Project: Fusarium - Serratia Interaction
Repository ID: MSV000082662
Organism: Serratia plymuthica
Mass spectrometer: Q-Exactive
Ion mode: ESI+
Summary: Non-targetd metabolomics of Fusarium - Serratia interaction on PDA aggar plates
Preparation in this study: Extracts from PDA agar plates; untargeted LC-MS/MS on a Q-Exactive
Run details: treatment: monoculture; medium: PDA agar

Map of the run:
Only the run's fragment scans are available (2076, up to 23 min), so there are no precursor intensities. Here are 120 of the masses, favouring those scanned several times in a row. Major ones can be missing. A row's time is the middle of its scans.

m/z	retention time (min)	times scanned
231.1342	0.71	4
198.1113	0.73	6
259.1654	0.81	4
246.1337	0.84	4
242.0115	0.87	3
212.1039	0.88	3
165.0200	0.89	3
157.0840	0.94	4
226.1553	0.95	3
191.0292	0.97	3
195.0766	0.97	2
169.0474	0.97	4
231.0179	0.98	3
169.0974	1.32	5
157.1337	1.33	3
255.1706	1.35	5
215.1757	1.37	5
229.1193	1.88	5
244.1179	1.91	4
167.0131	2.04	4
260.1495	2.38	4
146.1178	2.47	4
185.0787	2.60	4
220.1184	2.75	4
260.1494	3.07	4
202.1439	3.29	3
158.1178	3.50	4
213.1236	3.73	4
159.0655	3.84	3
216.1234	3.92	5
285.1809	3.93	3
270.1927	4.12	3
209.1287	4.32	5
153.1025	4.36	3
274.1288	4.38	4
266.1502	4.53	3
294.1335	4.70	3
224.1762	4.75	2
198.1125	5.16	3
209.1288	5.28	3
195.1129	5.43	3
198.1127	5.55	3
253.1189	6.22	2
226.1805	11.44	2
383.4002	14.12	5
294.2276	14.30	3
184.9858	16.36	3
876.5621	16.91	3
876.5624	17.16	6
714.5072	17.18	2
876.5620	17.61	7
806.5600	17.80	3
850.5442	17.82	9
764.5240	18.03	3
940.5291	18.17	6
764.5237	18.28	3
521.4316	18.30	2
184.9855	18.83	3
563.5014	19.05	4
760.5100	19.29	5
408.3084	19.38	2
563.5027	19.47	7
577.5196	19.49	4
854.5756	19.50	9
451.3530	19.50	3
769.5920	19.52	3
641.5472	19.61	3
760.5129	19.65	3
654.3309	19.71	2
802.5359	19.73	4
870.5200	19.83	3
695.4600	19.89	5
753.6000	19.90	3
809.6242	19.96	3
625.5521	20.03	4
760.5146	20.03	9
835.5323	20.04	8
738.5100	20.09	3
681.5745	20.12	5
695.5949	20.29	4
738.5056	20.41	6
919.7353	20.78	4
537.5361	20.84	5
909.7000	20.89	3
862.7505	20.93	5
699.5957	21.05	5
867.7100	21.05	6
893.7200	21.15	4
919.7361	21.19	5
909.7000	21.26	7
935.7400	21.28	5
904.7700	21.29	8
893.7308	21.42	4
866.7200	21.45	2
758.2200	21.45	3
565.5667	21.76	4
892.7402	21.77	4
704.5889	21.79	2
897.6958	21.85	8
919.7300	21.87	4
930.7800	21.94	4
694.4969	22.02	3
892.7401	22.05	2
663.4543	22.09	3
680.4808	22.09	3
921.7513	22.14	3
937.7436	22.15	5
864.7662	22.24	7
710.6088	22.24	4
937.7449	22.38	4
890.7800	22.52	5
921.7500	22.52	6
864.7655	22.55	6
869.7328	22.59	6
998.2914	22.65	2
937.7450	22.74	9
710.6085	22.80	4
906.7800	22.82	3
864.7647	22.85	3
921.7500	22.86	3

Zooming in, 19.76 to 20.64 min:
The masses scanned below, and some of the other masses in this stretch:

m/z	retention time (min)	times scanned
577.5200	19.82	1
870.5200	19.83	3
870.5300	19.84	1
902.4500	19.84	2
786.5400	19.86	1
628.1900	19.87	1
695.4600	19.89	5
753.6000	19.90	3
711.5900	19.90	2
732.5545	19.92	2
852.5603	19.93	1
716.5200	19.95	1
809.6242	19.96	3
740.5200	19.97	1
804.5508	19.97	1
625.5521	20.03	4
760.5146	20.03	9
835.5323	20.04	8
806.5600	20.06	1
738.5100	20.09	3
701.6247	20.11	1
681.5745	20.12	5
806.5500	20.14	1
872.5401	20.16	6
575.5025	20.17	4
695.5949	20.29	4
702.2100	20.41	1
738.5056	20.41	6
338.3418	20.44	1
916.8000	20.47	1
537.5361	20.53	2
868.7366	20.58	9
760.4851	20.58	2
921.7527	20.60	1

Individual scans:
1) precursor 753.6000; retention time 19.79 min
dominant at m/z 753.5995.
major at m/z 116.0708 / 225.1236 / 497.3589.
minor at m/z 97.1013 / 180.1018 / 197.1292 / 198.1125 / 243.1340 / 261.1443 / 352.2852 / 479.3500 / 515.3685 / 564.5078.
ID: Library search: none. Ranked ion formulas (unconfirmed): C43H81N2O8+, score 0.55. By mass alone: 116.0708 C5H10NO2+, 97.1013 C7H13+.

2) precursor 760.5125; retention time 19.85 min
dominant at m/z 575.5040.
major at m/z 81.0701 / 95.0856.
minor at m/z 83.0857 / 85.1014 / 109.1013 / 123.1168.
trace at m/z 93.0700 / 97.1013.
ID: phosphatidylserine; PS 34:2; C40H74NO10P; [M+H]+. Sum composition; the individual chains are not resolved.

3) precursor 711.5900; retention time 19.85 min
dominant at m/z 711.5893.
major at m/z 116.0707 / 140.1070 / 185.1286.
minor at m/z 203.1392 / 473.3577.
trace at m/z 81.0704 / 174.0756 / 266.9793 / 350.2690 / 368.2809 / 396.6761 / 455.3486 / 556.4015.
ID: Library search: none. Ranked ion formulas (unconfirmed): C41H79N2O7+, score 0.43. By mass alone: 116.0707 C5H10NO2+, 81.0704 C6H9+.

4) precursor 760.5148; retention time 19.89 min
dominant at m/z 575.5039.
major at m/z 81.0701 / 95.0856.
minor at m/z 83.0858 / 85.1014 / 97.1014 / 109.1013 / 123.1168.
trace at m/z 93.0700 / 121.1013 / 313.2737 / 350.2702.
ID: Fragments are those of a phosphatidylserine. Mass fits PS 34:2, C40H74NO10P, as [M+H]+. Sum composition; the individual chains are not resolved.

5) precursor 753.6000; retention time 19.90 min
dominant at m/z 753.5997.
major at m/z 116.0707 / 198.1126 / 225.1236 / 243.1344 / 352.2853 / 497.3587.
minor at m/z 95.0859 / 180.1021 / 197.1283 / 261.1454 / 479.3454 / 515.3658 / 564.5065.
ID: Formula only (level 4): C43H80N2O8, [M+H]+.

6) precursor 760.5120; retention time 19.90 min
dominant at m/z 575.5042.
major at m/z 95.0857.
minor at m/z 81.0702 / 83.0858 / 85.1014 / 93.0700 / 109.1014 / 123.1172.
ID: Fragments are those of a phosphatidylserine. Mass fits PS 34:2, C40H74NO10P, as [M+H]+.

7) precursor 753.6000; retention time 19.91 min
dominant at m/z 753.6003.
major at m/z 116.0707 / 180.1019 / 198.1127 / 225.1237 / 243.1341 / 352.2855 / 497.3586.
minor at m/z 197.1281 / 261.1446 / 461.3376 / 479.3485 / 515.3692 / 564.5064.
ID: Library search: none. Ranked ion formulas (unconfirmed): C43H81N2O8+, score 0.50. By mass alone: 116.0707 C5H10NO2+.

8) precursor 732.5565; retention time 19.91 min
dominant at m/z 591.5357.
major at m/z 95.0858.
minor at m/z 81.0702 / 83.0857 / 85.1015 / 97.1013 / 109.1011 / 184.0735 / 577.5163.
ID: The ion is C40H79NO8P+. (p = 1.00) Likely class: Glycerophospholipids.

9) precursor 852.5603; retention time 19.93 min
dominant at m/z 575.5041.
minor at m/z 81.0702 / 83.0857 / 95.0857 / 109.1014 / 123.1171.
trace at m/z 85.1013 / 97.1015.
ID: Lipid: PI 34:2 (C43H79O13P, [M+NH4]+). Sum composition; the individual chains are not resolved.

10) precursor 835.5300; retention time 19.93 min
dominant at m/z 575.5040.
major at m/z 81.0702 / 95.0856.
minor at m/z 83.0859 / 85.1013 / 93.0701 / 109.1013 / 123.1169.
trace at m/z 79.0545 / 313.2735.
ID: Likely formula C43H79O13P ([M+H]+, ion C43H80O13P+). (p = 0.99) Likely class: Glycerophospholipids.

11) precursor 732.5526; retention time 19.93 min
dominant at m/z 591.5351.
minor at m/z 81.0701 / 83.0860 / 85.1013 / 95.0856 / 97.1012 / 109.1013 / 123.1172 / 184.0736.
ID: The ion is C40H79NO8P+. (p = 1.00) Likely class: Glycerophospholipids.

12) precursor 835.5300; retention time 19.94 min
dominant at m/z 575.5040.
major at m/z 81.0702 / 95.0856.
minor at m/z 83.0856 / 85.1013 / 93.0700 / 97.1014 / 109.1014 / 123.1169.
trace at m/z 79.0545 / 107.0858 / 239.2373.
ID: Likely formula C43H79O13P ([M+H]+, ion C43H80O13P+). (p = 0.99) Likely class: Glycerophospholipids.

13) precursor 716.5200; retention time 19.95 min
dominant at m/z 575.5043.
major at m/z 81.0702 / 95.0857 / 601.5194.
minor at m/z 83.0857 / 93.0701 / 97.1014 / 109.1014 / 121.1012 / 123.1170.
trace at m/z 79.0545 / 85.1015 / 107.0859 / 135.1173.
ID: [M+H]+ of PE 34:2, C39H74NO8P (rule-based lipid annotation).

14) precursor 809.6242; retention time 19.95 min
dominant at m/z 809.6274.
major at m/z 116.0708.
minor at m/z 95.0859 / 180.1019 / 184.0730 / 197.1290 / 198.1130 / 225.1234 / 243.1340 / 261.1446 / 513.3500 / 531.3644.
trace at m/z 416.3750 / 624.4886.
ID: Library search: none. No confident formula. By mass alone: 116.0708 C5H10NO2+, 95.0859 C7H11+.

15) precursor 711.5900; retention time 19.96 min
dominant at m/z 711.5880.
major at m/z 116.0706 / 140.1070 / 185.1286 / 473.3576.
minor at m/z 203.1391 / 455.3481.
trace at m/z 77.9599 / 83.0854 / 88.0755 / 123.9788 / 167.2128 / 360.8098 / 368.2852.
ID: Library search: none. Ranked ion formulas (unconfirmed): C41H79N2O7+, score 0.28. By mass alone: 116.0706 C5H10NO2+, 88.0755 C4H10NO+, 83.0854 C6H11+.

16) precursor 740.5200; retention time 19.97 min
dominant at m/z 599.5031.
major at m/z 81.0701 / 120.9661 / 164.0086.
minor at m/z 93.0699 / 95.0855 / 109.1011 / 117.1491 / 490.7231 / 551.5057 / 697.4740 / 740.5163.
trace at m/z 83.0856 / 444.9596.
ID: Likely the lipid PE 34:1 (C39H76NO8P, [M+Na]+). (p = 0.79)

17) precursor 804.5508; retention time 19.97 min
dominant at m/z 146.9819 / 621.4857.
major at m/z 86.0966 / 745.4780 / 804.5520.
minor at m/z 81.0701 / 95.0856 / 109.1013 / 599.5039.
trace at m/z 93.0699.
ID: A weak lead: PC 36:4, C44H80NO8P, [M+Na]+. (p = 0.60)

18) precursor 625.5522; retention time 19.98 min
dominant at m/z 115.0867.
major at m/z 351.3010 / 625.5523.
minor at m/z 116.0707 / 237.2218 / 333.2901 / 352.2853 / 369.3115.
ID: [M+H]+ of C37H72N2O5; a weak lead is CCCCCCCCCCCCCCCC(=O)OC(CCCCCCCCCCCCC)CC(=O)NC(CCCN)C(=O)O or something close to it. (p = 0.52). Likely class: Carboxylic acids and derivatives.
Structure candidates for C37H72N2O5 [M+H]+, most likely first: CCCCCCCCCCCCCCCC(=O)OC(CCCCCCCCCCCCC)CC(=O)NC(CCCN)C(=O)O 42%; CCCCCCCCCCCCCCCC(=O)OC(CCCCCCCC)CCCCCCC(=O)NC(CCCN)C(=O)O 4%; other 54%

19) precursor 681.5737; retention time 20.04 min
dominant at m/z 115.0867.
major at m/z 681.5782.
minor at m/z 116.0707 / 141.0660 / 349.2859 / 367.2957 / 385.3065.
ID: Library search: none. No confident formula. By mass alone: 141.0660 C6H9N2O2+, 116.0707 C5H10NO2+, 115.0867 C5H11N2O+.

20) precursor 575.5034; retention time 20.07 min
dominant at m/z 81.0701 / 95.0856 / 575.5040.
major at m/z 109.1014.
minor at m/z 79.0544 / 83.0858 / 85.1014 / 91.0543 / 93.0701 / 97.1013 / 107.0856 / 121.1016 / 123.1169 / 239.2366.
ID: Precursor ion composition C37H67O4+; no structure assigned.

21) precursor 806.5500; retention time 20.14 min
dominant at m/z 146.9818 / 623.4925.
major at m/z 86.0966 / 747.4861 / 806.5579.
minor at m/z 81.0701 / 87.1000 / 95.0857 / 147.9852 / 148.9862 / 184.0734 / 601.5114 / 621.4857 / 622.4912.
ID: A weak lead: PC 36:4, C44H80NO8P, [M+Na]+. The selected precursor is its M+2 isotope peak. (p = 0.56)

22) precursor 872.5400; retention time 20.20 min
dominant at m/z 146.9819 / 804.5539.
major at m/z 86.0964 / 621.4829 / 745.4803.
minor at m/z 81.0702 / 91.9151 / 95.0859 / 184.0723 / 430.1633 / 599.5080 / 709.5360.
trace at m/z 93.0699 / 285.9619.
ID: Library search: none. No confident formula. By mass alone: 95.0859 C7H11+, 86.0964 C5H12N+, 81.0702 C6H9+.

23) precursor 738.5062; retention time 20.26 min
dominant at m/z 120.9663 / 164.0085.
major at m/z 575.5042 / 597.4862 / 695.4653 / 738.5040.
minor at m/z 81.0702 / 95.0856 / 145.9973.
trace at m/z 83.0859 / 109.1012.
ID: Likely formula C39H74NO8P ([M+Na]+, ion C39H74NNaO8P+). (p = 0.97) Likely class: Glycerophospholipids.

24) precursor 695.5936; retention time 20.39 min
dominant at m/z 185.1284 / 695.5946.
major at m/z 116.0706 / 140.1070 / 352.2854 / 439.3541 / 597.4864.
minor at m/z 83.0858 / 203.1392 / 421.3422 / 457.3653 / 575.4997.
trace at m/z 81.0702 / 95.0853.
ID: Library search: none. Ranked ion formulas (unconfirmed): C41H79N2O6+, score 0.24. By mass alone: 116.0706 C5H10NO2+, 95.0853 C7H11+, 83.0858 C6H11+, 81.0702 C6H9+.

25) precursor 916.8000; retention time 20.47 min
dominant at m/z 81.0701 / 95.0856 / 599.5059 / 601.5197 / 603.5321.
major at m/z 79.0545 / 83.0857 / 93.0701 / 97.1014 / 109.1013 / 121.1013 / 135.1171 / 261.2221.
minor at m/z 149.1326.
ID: Best ion formula, uncertain: C57H106NO7+.

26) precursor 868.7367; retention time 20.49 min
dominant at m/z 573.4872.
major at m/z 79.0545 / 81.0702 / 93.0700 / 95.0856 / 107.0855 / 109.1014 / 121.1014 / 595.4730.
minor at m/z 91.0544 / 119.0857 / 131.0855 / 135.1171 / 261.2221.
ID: triacylglycerol; TG 52:6; C55H94O6; [M+NH4]+.

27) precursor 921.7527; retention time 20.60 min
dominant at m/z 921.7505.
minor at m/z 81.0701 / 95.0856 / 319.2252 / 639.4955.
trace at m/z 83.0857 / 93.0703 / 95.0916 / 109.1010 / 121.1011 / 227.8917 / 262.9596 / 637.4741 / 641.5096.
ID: Best ion formula, uncertain: C57H102NaO7+.

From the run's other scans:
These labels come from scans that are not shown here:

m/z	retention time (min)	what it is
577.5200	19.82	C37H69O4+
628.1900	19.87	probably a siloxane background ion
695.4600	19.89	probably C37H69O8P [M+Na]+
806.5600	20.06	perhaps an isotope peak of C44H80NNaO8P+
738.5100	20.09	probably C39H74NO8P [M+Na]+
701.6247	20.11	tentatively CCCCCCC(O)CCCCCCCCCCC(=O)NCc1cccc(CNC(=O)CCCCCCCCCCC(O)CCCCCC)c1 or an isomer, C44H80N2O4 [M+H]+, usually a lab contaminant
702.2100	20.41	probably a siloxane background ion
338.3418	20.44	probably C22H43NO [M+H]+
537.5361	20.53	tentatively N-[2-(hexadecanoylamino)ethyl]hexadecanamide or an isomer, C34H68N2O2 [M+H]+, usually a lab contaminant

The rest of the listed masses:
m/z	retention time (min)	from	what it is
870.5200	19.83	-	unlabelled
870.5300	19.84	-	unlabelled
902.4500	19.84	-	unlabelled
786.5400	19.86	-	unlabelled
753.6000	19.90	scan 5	probably C43H80N2O8 [M+H]+
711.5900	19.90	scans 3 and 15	unlabelled
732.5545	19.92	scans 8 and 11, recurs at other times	C40H79NO8P+ (perhaps background, or a peak's tail)
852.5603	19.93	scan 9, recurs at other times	PI 34:2, C43H79O13P [M+NH4]+ (perhaps background, or a peak's tail)
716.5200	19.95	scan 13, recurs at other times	PE 34:2, C39H74NO8P [M+H]+ (perhaps background, or a peak's tail)
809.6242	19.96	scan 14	unlabelled
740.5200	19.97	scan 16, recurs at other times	likely PE 34:1, C39H76NO8P [M+Na]+ (perhaps background, or a peak's tail)
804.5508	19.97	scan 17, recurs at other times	tentatively PC 36:4, C44H80NO8P [M+Na]+ (perhaps background, or a peak's tail)
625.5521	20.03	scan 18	tentatively CCCCCCCCCCCCCCCC(=O)OC(CCCCCCCCCCCCC)CC(=O)NC(CCCN)C(=O)O or an isomer, C37H72N2O5 [M+H]+
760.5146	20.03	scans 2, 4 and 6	PS 34:2, C40H74NO10P [M+H]+
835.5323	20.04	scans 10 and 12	probably C43H79O13P [M+H]+
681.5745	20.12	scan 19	unlabelled
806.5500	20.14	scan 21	perhaps an isotope peak of C44H80NNaO8P+
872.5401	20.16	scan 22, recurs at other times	unlabelled (perhaps background, or a peak's tail)
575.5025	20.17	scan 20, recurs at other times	C37H67O4+ (perhaps background, or a peak's tail)
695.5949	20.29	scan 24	unlabelled
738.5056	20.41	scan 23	probably C39H74NO8P [M+Na]+
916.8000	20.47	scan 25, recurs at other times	tentatively C57H106NO7+ (perhaps background, or a peak's tail)
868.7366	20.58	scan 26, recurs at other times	TG 52:6, C55H94O6 [M+NH4]+ (perhaps background, or a peak's tail)
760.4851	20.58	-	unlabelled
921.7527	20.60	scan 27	tentatively C57H102NaO7+